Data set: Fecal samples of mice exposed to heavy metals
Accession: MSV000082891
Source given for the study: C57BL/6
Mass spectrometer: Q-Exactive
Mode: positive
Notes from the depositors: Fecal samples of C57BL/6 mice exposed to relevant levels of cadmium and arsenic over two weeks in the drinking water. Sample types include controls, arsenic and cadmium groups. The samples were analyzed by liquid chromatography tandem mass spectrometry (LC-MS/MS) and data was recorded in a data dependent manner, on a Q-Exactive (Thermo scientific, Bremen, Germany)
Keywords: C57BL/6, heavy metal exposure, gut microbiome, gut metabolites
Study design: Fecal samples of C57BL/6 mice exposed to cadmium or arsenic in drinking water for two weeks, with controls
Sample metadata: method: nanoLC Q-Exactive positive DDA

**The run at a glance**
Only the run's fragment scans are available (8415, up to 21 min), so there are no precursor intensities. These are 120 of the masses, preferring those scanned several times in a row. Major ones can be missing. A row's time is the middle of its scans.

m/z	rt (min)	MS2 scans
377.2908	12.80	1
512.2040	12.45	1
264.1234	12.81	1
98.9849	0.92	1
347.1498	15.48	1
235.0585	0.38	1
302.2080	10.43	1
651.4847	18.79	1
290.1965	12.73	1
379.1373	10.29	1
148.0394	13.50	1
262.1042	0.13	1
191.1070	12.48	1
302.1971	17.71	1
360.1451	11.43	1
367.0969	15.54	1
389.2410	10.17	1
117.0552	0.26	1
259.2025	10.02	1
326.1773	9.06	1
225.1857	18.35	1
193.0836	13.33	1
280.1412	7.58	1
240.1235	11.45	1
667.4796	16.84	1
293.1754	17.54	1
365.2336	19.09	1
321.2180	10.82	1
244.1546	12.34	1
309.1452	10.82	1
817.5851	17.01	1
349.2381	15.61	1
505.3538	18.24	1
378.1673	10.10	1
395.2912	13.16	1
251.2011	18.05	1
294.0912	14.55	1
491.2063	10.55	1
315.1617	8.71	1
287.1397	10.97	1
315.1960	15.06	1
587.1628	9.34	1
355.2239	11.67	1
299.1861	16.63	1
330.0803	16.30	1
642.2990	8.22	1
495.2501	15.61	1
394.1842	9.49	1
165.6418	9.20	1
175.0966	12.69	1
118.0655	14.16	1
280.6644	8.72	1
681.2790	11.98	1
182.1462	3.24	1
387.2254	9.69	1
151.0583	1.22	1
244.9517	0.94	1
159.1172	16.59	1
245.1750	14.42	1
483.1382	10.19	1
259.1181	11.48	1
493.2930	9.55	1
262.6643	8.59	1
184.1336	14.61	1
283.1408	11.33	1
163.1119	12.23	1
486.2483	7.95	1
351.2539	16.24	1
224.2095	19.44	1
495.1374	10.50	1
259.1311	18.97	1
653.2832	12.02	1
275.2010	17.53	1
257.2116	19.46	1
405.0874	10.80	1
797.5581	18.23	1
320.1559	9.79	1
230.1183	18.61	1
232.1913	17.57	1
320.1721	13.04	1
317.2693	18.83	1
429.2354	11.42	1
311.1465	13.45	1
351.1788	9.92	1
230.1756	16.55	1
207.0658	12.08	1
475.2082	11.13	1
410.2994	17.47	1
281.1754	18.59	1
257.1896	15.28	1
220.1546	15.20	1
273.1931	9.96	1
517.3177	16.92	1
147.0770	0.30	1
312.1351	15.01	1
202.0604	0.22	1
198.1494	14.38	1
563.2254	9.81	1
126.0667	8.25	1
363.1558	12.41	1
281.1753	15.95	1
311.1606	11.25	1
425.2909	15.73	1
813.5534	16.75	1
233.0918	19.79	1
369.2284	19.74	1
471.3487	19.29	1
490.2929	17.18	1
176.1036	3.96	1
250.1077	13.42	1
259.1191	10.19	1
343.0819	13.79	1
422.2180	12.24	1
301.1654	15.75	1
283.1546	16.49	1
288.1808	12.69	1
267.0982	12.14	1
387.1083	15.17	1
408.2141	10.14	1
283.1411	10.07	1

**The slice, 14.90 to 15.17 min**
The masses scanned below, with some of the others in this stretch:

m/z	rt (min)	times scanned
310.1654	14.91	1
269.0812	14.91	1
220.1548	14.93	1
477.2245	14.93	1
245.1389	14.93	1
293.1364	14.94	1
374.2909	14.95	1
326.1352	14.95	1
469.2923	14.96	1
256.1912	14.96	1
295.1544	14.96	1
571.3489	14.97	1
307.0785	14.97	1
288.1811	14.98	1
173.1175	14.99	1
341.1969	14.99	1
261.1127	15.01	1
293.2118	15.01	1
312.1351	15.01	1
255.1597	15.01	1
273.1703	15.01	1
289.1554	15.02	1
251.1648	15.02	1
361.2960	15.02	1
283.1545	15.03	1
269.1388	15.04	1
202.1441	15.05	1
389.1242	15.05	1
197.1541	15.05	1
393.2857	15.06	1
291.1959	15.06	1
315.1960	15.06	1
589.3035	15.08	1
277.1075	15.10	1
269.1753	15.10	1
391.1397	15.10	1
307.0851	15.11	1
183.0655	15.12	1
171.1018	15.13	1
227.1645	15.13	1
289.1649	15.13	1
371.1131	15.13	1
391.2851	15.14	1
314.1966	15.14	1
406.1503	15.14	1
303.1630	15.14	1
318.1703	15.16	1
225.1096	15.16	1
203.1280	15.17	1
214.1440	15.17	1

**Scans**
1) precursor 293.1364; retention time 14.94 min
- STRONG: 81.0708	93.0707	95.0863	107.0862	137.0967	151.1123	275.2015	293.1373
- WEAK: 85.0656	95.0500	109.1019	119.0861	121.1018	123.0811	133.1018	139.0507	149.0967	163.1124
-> Ion formula C14H22NaO5+; adduct and structure open. Another ion of the same compound would help confirm this.
Peak formulas, by exact mass: 293.1373 precursor | 163.1124 C11H15O+ | 151.1123 C10H15O+ | 149.0967 C10H13O+ | 137.0967 C9H13O+ | 133.1018 C10H13+ | 123.0811 C8H11O+ | 121.1018 C9H13+ | 119.0861 C9H11+ | 109.1019 C8H13+ | 107.0862 C8H11+ | 95.0863 C7H11+ | 95.0500 C6H7O+ | 93.0707 C7H9+ | 85.0656 C5H9O+ | 81.0708 C6H9+

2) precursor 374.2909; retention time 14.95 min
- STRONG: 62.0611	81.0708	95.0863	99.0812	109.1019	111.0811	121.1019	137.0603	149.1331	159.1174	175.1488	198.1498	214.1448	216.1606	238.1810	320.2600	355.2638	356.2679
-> Ion formula C20H40NO5+; adduct and structure open.
Peak formulas, by exact mass: 320.2600 C20H34NO2+ (3 H2O lost) | 216.1606 C11H22NO3+ | 214.1448 C11H20NO3+ | 198.1498 C11H20NO2+ | 175.1488 C13H19+ | 159.1174 C12H15+ | 149.1331 C11H17+ | 137.0603 C8H9O2+ | 121.1019 C9H13+ | 111.0811 C7H11O+ | 109.1019 C8H13+ | 99.0812 C6H11O+ | 95.0863 C7H11+ | 81.0708 C6H9+ | 62.0611 C2H8NO+

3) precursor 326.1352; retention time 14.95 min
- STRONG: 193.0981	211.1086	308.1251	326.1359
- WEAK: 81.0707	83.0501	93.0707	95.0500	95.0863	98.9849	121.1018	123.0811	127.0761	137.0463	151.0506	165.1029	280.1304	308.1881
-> C14H20N3O6+; most likely C14H19N3O6 as [M+H]+. No structure assigned. Likely class: Carboxylic acids and derivatives.
Peak formulas, by exact mass: 326.1359 precursor | 308.1251 C14H18N3O5+ (H2O lost) | 280.1304 C13H18N3O4+ (CH2O2 lost) | 211.1086 C10H15N2O3+ | 193.0981 C10H13N2O2+ | 165.1029 C9H13N2O+ | 151.0506 C7H7N2O2+ | 127.0761 C7H11O2+ | 123.0811 C8H11O+ | 121.1018 C9H13+ | 95.0863 C7H11+ | 95.0500 C6H7O+ | 93.0707 C7H9+ | 83.0501 C5H7O+ | 81.0707 C6H9+

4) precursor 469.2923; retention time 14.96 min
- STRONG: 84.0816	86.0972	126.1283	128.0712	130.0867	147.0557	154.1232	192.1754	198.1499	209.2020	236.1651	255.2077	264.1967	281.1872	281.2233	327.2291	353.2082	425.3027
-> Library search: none. Ranked ion formulas (unconfirmed): C24H41N2O7+, score 0.62. Under C24H41N2O7+: fragment formulas: 425.3027 C23H41N2O5+, 353.2082 C18H29N2O5+, 327.2291 C17H31N2O4+, 281.2233 C16H29N2O2+, 281.1872 C15H25N2O3+, 264.1967 C16H26NO2+, 255.2077 C14H27N2O2+, 236.1651 C14H22NO2+, 209.2020 C13H25N2+, 198.1499 C11H20NO2+, 192.1754 C13H22N+, 154.1232 C9H16NO+, 147.0557 C8H7N2O+, 130.0867 C6H12NO2+, 128.0712 C6H10NO2+, 126.1283 C8H16N+, 86.0972 C5H12N+, 84.0816 C5H10N+. Losses from the precursor: CO2 to 425.3027.

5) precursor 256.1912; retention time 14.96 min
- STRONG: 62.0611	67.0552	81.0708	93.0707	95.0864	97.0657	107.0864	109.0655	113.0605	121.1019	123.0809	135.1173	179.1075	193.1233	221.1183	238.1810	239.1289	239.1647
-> Ion formula C14H26NO3+; adduct and structure open.
Peak formulas, by exact mass: 239.1647 C14H23O3+ (NH3 lost) | 238.1810 C14H24NO2+ (H2O lost) | 193.1233 C12H17O2+ | 179.1075 C11H15O2+ | 135.1173 C10H15+ | 123.0809 C8H11O+ | 121.1019 C9H13+ | 113.0605 C6H9O2+ | 109.0655 C7H9O+ | 107.0864 C8H11+ | 97.0657 C6H9O+ | 95.0864 C7H11+ | 93.0707 C7H9+ | 81.0708 C6H9+ | 67.0552 C5H7+ | 62.0611 C2H8NO+

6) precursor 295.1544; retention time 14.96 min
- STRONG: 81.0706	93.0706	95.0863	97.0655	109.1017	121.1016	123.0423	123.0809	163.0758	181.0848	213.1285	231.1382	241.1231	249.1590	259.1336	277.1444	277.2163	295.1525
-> Ion formula C16H23O5+; adduct and structure open.
Peak formulas, by exact mass: 295.1525 precursor | 277.1444 C16H21O4+ (H2O lost) | 259.1336 C16H19O3+ (2 H2O lost) | 241.1231 C16H17O2+ (3 H2O lost) | 213.1285 C15H17O+ | 163.0758 C10H11O2+ | 123.0809 C8H11O+ | 121.1016 C9H13+ | 109.1017 C8H13+ | 97.0655 C6H9O+ | 95.0863 C7H11+ | 93.0706 C7H9+ | 81.0706 C6H9+

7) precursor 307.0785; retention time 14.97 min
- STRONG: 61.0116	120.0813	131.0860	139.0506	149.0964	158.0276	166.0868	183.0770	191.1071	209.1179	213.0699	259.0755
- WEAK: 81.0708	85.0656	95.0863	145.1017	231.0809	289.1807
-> C11H19N2O4S2+; most likely C11H18N2O4S2 as [M+H]+. No structure assigned.
Peak formulas, by exact mass: 259.0755 C10H15N2O4S+ (CH4S lost) | 231.0809 C9H15N2O3S+ (C2H4OS lost) | 213.0699 C9H13N2O2S+ (C2H6O2S lost) | 183.0770 C8H11N2O3+ | 166.0868 C9H12NO2+ | 158.0276 C6H8NO2S+ | 149.0964 C10H13O+ | 145.1017 C11H13+ | 139.0506 C6H7N2O2+ | 131.0860 C10H11+ | 120.0813 C8H10N+ | 95.0863 C7H11+ | 85.0656 C5H9O+ | 81.0708 C6H9+ | 61.0116 C2H5S+

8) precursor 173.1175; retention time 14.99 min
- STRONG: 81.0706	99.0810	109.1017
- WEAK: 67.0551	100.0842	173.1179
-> Ion formula C9H17O3+; adduct and structure open.
Peak formulas, by exact mass: 173.1179 precursor | 109.1017 C8H13+ (CH2O2 + H2O lost) | 99.0810 C6H11O+ (C3H6O2 lost) | 81.0706 C6H9+ (C3H8O3 lost)

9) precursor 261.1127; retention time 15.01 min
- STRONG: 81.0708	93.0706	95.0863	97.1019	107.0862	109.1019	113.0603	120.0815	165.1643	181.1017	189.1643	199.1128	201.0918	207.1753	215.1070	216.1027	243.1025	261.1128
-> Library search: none. No confident formula. Losses from the precursor: H2O to 243.1025, CH2O2 to 215.1070, C2H4O2 to 201.0918. Fragments with one fitting formula: 120.0815 C8H10N+, 113.0603 C6H9O2+, 109.1019 C8H13+, 107.0862 C8H11+, 97.1019 C7H13+, 95.0863 C7H11+, 93.0706 C7H9+, 81.0708 C6H9+. Often a marker: 120.0815 (phenylalanine immonium); isomers are possible.

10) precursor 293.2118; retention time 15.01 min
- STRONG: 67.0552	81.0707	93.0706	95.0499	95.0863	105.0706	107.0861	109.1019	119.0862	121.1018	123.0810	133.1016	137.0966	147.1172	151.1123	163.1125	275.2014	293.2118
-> Ion formula C18H29O3+; adduct and structure open. Likely class: Fatty Acyls.
Peak formulas, by exact mass: 293.2118 precursor | 275.2014 C18H27O2+ (H2O lost) | 163.1125 C11H15O+ | 151.1123 C10H15O+ | 147.1172 C11H15+ | 137.0966 C9H13O+ | 133.1016 C10H13+ | 123.0810 C8H11O+ | 121.1018 C9H13+ | 119.0862 C9H11+ | 109.1019 C8H13+ | 107.0861 C8H11+ | 105.0706 C8H9+ | 95.0863 C7H11+ | 95.0499 C6H7O+ | 93.0706 C7H9+ | 81.0707 C6H9+ | 67.0552 C5H7+

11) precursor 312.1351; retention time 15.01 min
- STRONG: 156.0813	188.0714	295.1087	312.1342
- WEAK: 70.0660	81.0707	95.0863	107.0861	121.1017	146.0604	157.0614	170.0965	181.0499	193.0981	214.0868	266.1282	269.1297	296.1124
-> C17H18N3O3+; most likely C17H17N3O3 as [M+H]+. No structure assigned.
Peak formulas, by exact mass: 312.1342 precursor | 295.1087 C17H15N2O3+ (NH3 lost) | 269.1297 C16H17N2O2+ (HNCO lost) | 193.0981 C10H13N2O2+ | 188.0714 C11H10NO2+ | 156.0813 C11H10N+ | 95.0863 C7H11+

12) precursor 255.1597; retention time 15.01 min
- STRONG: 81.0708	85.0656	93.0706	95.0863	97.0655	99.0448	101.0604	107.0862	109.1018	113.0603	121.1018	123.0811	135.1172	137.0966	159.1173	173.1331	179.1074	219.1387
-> Level 3: related to the [M+H-H2O]+ ion of Dihydroartemisinin, CC1CCC2C(C)C(O)OC3OC4(C)CCC1C32OO4, with -C (-12.0000 Da). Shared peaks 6, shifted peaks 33. Ion formula C14H23O4+. The link is tentative.
Peak formulas, by exact mass: 219.1387 C14H19O2+ (2 H2O lost) | 179.1074 C11H15O2+ (C3H8O2 lost) | 173.1331 C13H17+ | 159.1173 C12H15+ | 137.0966 C9H13O+ | 135.1172 C10H15+ | 123.0811 C8H11O+ | 121.1018 C9H13+ | 109.1018 C8H13+ | 107.0862 C8H11+ | 97.0655 C6H9O+ | 95.0863 C7H11+ | 93.0706 C7H9+ | 85.0656 C5H9O+ | 81.0708 C6H9+

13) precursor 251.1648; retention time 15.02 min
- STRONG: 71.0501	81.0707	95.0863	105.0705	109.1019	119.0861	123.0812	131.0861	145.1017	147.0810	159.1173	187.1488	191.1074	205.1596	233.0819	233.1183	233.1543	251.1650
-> Ion formula C15H23O3+; adduct and structure open.
Peak formulas, by exact mass: 251.1650 precursor | 233.1543 C15H21O2+ (H2O lost) | 205.1596 C14H21O+ (CH2O2 lost) | 191.1074 C12H15O2+ (C3H8O lost) | 187.1488 C14H19+ (CH2O2 + H2O lost) | 159.1173 C12H15+ (C3H8O3 lost) | 147.0810 C10H11O+ | 145.1017 C11H13+ | 131.0861 C10H11+ | 123.0812 C8H11O+ | 119.0861 C9H11+ | 109.1019 C8H13+ | 105.0705 C8H9+ | 95.0863 C7H11+ | 81.0707 C6H9+ | 71.0501 C4H7O+

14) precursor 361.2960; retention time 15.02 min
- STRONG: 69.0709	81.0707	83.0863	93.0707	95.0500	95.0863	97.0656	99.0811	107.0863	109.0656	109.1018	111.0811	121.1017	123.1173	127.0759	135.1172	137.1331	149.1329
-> C20H41O5+ fits the precursor's mass; [M+H]+ of C20H40O5. Structure not assigned.
Peak formulas, by exact mass: 149.1329 C11H17+ | 137.1331 C10H17+ | 135.1172 C10H15+ | 127.0759 C7H11O2+ | 123.1173 C9H15+ | 121.1017 C9H13+ | 111.0811 C7H11O+ | 109.1018 C8H13+ | 109.0656 C7H9O+ | 107.0863 C8H11+ | 99.0811 C6H11O+ | 97.0656 C6H9O+ | 95.0863 C7H11+ | 95.0500 C6H7O+ | 93.0707 C7H9+ | 83.0863 C6H11+ | 81.0707 C6H9+ | 69.0709 C5H9+

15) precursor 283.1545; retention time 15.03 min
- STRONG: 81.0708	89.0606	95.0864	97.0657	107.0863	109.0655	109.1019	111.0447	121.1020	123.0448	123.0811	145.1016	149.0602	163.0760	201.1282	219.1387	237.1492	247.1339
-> C15H23O5+; most likely C15H22O5 as [M+H]+. No structure assigned.
Peak formulas, by exact mass: 247.1339 C15H19O3+ (2 H2O lost) | 237.1492 C14H21O3+ (CH2O2 lost) | 219.1387 C14H19O2+ (CH2O2 + H2O lost) | 201.1282 C14H17O+ | 163.0760 C10H11O2+ | 149.0602 C9H9O2+ | 145.1016 C11H13+ | 123.0811 C8H11O+ | 123.0448 C7H7O2+ | 121.1020 C9H13+ | 111.0447 C6H7O2+ | 109.1019 C8H13+ | 109.0655 C7H9O+ | 107.0863 C8H11+ | 97.0657 C6H9O+ | 95.0864 C7H11+ | 89.0606 C4H9O2+ | 81.0708 C6H9+
Structure candidates for C15H22O5 [M+H]+, most likely first: 8% CCC1C(=O)OC2OC3(C)CCC4CCCC1C42OO3 | 6% artemisinin, CC1CCC2C(C)C(=O)OC3OC4(C)CCC1C32OO4 | 3% CC1CCC2C(C)C(=O)OC3OC4CC1C32OC4(C)O | 83% something else

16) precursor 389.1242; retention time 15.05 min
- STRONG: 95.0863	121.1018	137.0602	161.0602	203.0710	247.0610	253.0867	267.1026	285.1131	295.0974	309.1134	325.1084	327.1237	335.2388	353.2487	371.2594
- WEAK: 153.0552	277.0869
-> C20H21O8+; most likely C20H20O8 as [M+H]+. No structure assigned.
Peak formulas, by exact mass: 327.1237 C19H19O5+ (CH2O3 lost) | 325.1084 C19H17O5+ (CH2O2 + H2O lost) | 309.1134 C19H17O4+ (CH4O4 lost) | 295.0974 C18H15O4+ (C2H6O4 lost) | 285.1131 C17H17O4+ | 277.0869 C18H13O3+ | 267.1026 C17H15O3+ | 253.0867 C16H13O3+ | 247.0610 C13H11O5+ | 203.0710 C12H11O3+ | 161.0602 C10H9O2+ | 153.0552 C8H9O3+ | 137.0602 C8H9O2+ | 121.1018 C9H13+ | 95.0863 C7H11+
Structure candidates for C20H20O8 [M+H]+, most likely first: 38% COc1cc(C2OC(O)C3C(c4ccc(O)c(OC)c4)OC(=O)C23)ccc1O | 4% COc1cc(C2C(C(=O)O)C(c3ccc(O)c(OC)c3)C2C(=O)O)ccc1O | 58% something else

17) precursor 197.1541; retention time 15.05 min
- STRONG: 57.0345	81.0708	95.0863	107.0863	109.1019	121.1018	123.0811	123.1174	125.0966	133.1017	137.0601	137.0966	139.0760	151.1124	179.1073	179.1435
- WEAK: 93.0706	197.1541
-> C12H21O2+; most likely C12H20O2 as [M+H]+. No structure assigned.
Peak formulas, by exact mass: 197.1541 precursor | 179.1435 C12H19O+ (H2O lost) | 151.1124 C10H15O+ (C2H6O lost) | 139.0760 C8H11O2+ (C4H10 lost) | 137.0966 C9H13O+ (C3H8O lost) | 133.1017 C10H13+ | 125.0966 C8H13O+ (C4H8O lost) | 123.1174 C9H15+ (C3H6O2 lost) | 123.0811 C8H11O+ (C4H10O lost) | 121.1018 C9H13+ (C3H8O2 lost) | 109.1019 C8H13+ (C4H8O2 lost) | 107.0863 C8H11+ (C4H10O2 lost) | 95.0863 C7H11+ | 93.0706 C7H9+ | 81.0708 C6H9+ | 57.0345 C3H5O+

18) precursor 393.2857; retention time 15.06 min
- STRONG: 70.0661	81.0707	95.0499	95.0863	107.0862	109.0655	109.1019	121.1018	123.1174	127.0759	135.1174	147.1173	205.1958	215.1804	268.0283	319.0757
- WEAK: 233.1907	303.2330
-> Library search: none. No confident formula. Fragments with one fitting formula: 147.1173 C11H15+, 135.1174 C10H15+, 127.0759 C7H11O2+, 123.1174 C9H15+, 121.1018 C9H13+, 109.1019 C8H13+, 109.0655 C7H9O+, 107.0862 C8H11+, 95.0863 C7H11+, 95.0499 C6H7O+, 81.0707 C6H9+, 70.0661 C4H8N+.

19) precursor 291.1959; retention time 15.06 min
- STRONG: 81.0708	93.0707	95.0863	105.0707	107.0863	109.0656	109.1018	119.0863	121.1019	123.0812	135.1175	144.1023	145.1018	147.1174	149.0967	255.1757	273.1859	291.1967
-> Ion formula C18H27O3+; adduct and structure open.
Peak formulas, by exact mass: 291.1967 precursor | 273.1859 C18H25O2+ (H2O lost) | 255.1757 C18H23O+ (2 H2O lost) | 149.0967 C10H13O+ | 147.1174 C11H15+ | 145.1018 C11H13+ | 135.1175 C10H15+ | 123.0812 C8H11O+ | 121.1019 C9H13+ | 119.0863 C9H11+ | 109.1018 C8H13+ | 109.0656 C7H9O+ | 107.0863 C8H11+ | 105.0707 C8H9+ | 95.0863 C7H11+ | 93.0707 C7H9+ | 81.0708 C6H9+

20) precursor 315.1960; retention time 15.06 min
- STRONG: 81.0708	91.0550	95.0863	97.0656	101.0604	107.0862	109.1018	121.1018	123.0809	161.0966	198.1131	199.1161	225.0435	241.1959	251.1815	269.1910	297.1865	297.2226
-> Ion formula C20H27O3+; adduct and structure open.
Peak formulas, by exact mass: 297.1865 C20H25O2+ (H2O lost) | 269.1910 C19H25O+ (CH2O2 lost) | 251.1815 C19H23+ (CH2O2 + H2O lost) | 241.1959 C18H25+ (C2H2O3 lost) | 161.0966 C11H13O+ | 123.0809 C8H11O+ | 121.1018 C9H13+ | 109.1018 C8H13+ | 107.0862 C8H11+ | 101.0604 C5H9O2+ | 97.0656 C6H9O+ | 95.0863 C7H11+ | 91.0550 C7H7+ | 81.0708 C6H9+

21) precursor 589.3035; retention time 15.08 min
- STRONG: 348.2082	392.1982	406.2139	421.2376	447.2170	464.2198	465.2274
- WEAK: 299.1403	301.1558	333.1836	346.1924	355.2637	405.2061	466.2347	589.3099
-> C33H41N4O6+; most likely C33H40N4O6 as [M+H]+. No structure assigned. Likely class: Tetrapyrroles and derivatives.
Peak formulas, by exact mass: 589.3099 precursor | 466.2347 C26H32N3O5+ | 465.2274 C26H31N3O5+• | 464.2198 C26H30N3O5+ | 447.2170 C26H29N3O4+• | 421.2376 C25H31N3O3+• | 406.2139 C24H28N3O3+ | 392.1982 C23H26N3O3+ | 348.2082 C22H26N3O+ | 346.1924 C22H24N3O+ | 299.1403 C17H19N2O3+
Structure candidates for C33H40N4O6 [M+H]+, most likely first: 13% CC=C1C(=CC2=NC(=Cc3[nH]c(CC4NC(=O)C(CC)=C4C)c(C)c3CCC(=O)O)C(CCC(=O)O)=C2C)NC(=O)C1C (in silico) | 87% something else

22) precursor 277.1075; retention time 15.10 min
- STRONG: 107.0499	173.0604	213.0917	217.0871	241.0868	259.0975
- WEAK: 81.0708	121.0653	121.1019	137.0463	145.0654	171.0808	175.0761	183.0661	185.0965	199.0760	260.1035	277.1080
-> C15H17O5+; most likely C15H16O5 as [M+H]+. No structure assigned.
Peak formulas, by exact mass: 277.1080 precursor | 259.0975 C15H15O4+ (H2O lost) | 241.0868 C15H13O3+ (2 H2O lost) | 217.0871 C13H13O3+ (C2H4O2 lost) | 213.0917 C14H13O2+ (CH2O2 + H2O lost) | 199.0760 C13H11O2+ (C2H6O3 lost) | 183.0661 C9H11O4+ (C6H6O lost) | 173.0604 C11H9O2+ | 145.0654 C10H9O+ | 121.0653 C8H9O+ | 107.0499 C7H7O+

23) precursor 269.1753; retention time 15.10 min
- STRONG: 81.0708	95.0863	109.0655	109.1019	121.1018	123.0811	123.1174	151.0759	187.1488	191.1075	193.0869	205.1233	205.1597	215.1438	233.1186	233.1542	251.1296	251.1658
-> Ion formula C15H25O4+; adduct and structure open.
Peak formulas, by exact mass: 251.1658 C15H23O3+ (H2O lost) | 233.1542 C15H21O2+ (2 H2O lost) | 215.1438 C15H19O+ (3 H2O lost) | 205.1597 C14H21O+ (CH2O2 + H2O lost) | 205.1233 C13H17O2+ | 191.1075 C12H15O2+ | 187.1488 C14H19+ | 151.0759 C9H11O2+ | 123.1174 C9H15+ | 123.0811 C8H11O+ | 121.1018 C9H13+ | 109.1019 C8H13+ | 109.0655 C7H9O+ | 95.0863 C7H11+ | 81.0708 C6H9+

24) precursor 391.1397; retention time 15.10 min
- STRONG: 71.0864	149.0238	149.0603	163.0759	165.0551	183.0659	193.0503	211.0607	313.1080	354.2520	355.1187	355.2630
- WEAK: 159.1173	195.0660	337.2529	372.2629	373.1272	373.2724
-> C20H23O8+; most likely C20H22O8 as [M+H]+. No structure assigned.
Peak formulas, by exact mass: 355.1187 C20H19O6+ (2 H2O lost) | 313.1080 C18H17O5+ (C2H6O3 lost) | 211.0607 C10H11O5+ | 195.0660 C10H11O4+ | 193.0503 C10H9O4+ | 183.0659 C9H11O4+ | 165.0551 C9H9O3+ | 163.0759 C10H11O2+ | 159.1173 C12H15+ | 149.0603 C9H9O2+ | 149.0238 C8H5O3+ | 71.0864 C5H11+

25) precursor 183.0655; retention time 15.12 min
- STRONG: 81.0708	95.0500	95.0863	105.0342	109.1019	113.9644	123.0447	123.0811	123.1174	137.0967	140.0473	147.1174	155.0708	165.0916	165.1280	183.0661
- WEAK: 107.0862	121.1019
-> C9H11O4+; most likely C9H10O4 as [M+H]+. No structure assigned.
Peak formulas, by exact mass: 183.0661 precursor | 155.0708 C8H11O3+ (CO lost) | 140.0473 C7H8O3+• | 123.0447 C7H7O2+ (C2H4O2 lost) | 105.0342 C7H5O+ (C2H6O3 lost) | 95.0863 C7H11+ (C2O4 lost) | 95.0500 C6H7O+ (C3H4O3 lost) | 81.0708 C6H9+

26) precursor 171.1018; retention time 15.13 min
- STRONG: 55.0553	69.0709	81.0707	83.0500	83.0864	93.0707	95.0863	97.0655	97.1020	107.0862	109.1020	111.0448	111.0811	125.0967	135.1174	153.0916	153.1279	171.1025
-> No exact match. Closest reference: 6-[(2Z)-pent-2-en-1-yl]oxan-2-one, CCC=CCC1CCCC(=O)O1 ([M+H]+ 169.1223), shifted by +1.9793 (+O -CH2). 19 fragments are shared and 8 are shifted. Ion C9H15O3+, neutral C9H14O3. Treat the relationship as a lead only.
Peak formulas, by exact mass: 171.1025 precursor | 153.0916 C9H13O2+ (H2O lost) | 125.0967 C8H13O+ (CH2O2 lost) | 111.0811 C7H11O+ (C2H4O2 lost) | 111.0448 C6H7O2+ (C3H8O lost) | 109.1020 C8H13+ (CH2O3 lost) | 107.0862 C8H11+ (CH2O2 + H2O lost) | 97.1020 C7H13+ (C2H2O3 lost) | 97.0655 C6H9O+ (C3H6O2 lost) | 95.0863 C7H11+ (C2H4O3 lost) | 93.0707 C7H9+ (C2H6O3 lost) | 83.0864 C6H11+ (C3H4O3 lost) | 83.0500 C5H7O+ (C4H8O2 lost) | 81.0707 C6H9+ (C3H6O3 lost) | 69.0709 C5H9+ | 55.0553 C4H7+

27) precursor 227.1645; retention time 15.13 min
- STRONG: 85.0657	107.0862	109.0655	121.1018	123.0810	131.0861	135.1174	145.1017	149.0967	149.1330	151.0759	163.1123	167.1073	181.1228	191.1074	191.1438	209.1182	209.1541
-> C13H23O3+; most likely C13H22O3 as [M+H]+. No structure assigned.
Peak formulas, by exact mass: 209.1541 C13H21O2+ (H2O lost) | 191.1438 C13H19O+ (2 H2O lost) | 181.1228 C11H17O2+ (C2H6O lost) | 167.1073 C10H15O2+ (C3H8O lost) | 163.1123 C11H15O+ | 149.1330 C11H17+ (C2H6O3 lost) | 149.0967 C10H13O+ | 145.1017 C11H13+ | 135.1174 C10H15+ (C3H8O3 lost) | 131.0861 C10H11+ | 123.0810 C8H11O+ | 121.1018 C9H13+ | 109.0655 C7H9O+ | 107.0862 C8H11+ | 85.0657 C5H9O+

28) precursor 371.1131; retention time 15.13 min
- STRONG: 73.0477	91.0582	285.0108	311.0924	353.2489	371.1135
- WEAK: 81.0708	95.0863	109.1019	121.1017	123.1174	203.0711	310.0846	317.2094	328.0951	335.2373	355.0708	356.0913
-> Ion formula probably C20H19O7+.

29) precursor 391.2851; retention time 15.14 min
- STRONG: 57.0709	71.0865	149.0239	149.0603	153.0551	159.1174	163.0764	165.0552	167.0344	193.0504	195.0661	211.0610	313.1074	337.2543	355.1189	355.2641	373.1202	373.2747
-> Ion formula C24H39O4+; adduct and structure open. Likely class: Steroids and steroid derivatives.
Peak formulas, by exact mass: 373.2747 C24H37O3+ (H2O lost) | 355.2641 C24H35O2+ (2 H2O lost) | 337.2543 C24H33O+ (3 H2O lost) | 195.0661 C10H11O4+ | 193.0504 C10H9O4+ | 167.0344 C8H7O4+ | 165.0552 C9H9O3+ | 163.0764 C10H11O2+ | 159.1174 C12H15+ | 153.0551 C8H9O3+ | 149.0603 C9H9O2+ | 149.0239 C8H5O3+ | 71.0865 C5H11+ | 57.0709 C4H9+
Structure candidates, most likely first: 5% 3beta-Hydroxy-11-oxo-5beta-cholan-24-oic Acid, CC(CCC(=O)O)C1CCC2C3CCC4CC(O)CCC4(C)C3C(=O)CC12C as [M+H]+ | 4% 3a,7k-chenodeoxy-cholic-acid, CC(CCC(=O)O)C1CCC2C3C(=O)CC4CC(O)CCC4(C)C3CCC12C as [M+H]+ | 4% cholic acid, CC(CCC(=O)O)C1CCC2C3C(O)CC4CC(O)CCC4(C)C3CC(O)C12C as [M+H-H2O]+ | 87% something else

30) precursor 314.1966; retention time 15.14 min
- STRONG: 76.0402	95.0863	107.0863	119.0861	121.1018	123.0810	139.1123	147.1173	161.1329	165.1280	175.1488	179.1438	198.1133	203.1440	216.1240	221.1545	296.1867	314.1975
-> Ion formula C16H28NO5+; adduct and structure open.
Peak formulas, by exact mass: 314.1975 precursor | 296.1867 C16H26NO4+ (H2O lost) | 221.1545 C14H21O2+ (C2H7NO3 lost) | 216.1240 C10H18NO4+ (C6H10O lost) | 203.1440 C14H19O+ | 198.1133 C10H16NO3+ | 179.1438 C12H19O+ | 175.1488 C13H19+ | 165.1280 C11H17O+ | 161.1329 C12H17+ | 147.1173 C11H15+ | 139.1123 C9H15O+ | 123.0810 C8H11O+ | 121.1018 C9H13+ | 119.0861 C9H11+ | 107.0863 C8H11+ | 95.0863 C7H11+ | 76.0402 C2H6NO2+

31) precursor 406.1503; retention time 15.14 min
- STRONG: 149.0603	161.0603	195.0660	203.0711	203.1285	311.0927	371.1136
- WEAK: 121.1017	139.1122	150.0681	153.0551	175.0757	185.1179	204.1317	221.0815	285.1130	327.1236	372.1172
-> C20H24NO8+; most likely C20H20O8 as [M+NH4]+. No structure assigned.
Peak formulas, by exact mass: 371.1136 C20H19O7+ (H2O + NH3 lost) | 311.0927 C18H15O5+ | 285.1130 C17H17O4+ | 221.0815 C12H13O4+ | 203.1285 C10H19O4+ | 203.0711 C12H11O3+ | 195.0660 C10H11O4+ | 161.0603 C10H9O2+ | 149.0603 C9H9O2+ | 139.1122 C9H15O+

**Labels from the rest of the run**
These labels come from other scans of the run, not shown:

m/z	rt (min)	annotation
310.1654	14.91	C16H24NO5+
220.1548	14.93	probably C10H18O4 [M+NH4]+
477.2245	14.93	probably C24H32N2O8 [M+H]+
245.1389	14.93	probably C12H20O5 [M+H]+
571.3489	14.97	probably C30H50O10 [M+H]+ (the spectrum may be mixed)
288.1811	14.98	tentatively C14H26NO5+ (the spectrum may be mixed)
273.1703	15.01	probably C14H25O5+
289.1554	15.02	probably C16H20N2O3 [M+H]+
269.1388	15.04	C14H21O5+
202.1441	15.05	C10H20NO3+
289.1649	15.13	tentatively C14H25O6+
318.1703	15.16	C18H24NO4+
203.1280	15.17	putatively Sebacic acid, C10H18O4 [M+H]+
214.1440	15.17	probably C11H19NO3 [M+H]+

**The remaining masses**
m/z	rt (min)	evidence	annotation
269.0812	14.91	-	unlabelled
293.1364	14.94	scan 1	probably C14H22NaO5+
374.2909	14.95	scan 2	C20H40NO5+
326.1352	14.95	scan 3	probably C14H19N3O6 [M+H]+
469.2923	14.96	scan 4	unlabelled
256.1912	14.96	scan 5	C14H26NO3+
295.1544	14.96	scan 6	C16H23O5+
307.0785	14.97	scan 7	probably C11H18N2O4S2 [M+H]+
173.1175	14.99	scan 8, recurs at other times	C9H17O3+ (perhaps background, or a peak's tail)
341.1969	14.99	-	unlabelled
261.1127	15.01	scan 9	unlabelled
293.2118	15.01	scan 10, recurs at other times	C18H29O3+ (perhaps background, or a peak's tail)
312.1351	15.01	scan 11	probably C17H17N3O3 [M+H]+
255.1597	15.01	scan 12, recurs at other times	C14H23O4+ (perhaps background, or a peak's tail)
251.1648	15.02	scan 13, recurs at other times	C15H23O3+ (perhaps background, or a peak's tail)
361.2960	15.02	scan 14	probably C20H40O5 [M+H]+
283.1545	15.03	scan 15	probably C15H22O5 [M+H]+
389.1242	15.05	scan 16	probably C20H20O8 [M+H]+
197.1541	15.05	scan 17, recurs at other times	probably C12H20O2 [M+H]+ (perhaps background, or a peak's tail)
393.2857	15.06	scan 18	unlabelled
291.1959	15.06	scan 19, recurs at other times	C18H27O3+ (perhaps background, or a peak's tail)
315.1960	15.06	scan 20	C20H27O3+
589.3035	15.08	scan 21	probably C33H40N4O6 [M+H]+
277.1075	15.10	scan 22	probably C15H16O5 [M+H]+
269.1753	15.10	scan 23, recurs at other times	C15H25O4+ (perhaps background, or a peak's tail)
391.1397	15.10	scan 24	probably C20H22O8 [M+H]+
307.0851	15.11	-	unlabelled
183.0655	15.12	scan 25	probably C9H10O4 [M+H]+
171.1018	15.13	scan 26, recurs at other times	probably C9H14O3 [M+H]+ (perhaps background, or a peak's tail)
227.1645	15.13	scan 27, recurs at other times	probably C13H22O3 [M+H]+ (perhaps background, or a peak's tail)
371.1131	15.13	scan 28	tentatively C20H19O7+
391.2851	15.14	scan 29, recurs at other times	C24H39O4+ (perhaps background, or a peak's tail)
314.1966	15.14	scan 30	C16H28NO5+
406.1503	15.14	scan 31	probably C20H20O8 [M+NH4]+
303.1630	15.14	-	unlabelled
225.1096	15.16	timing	probably [M+Na]+ of the molecule that gives 203.1280 (putatively Sebacic acid)

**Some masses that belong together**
- At 15.17 min, 2 masses probably come from one molecule, putatively Sebacic acid (C10H18O4): 203.1280 [M+H]+ and 225.1096 [M+Na]+.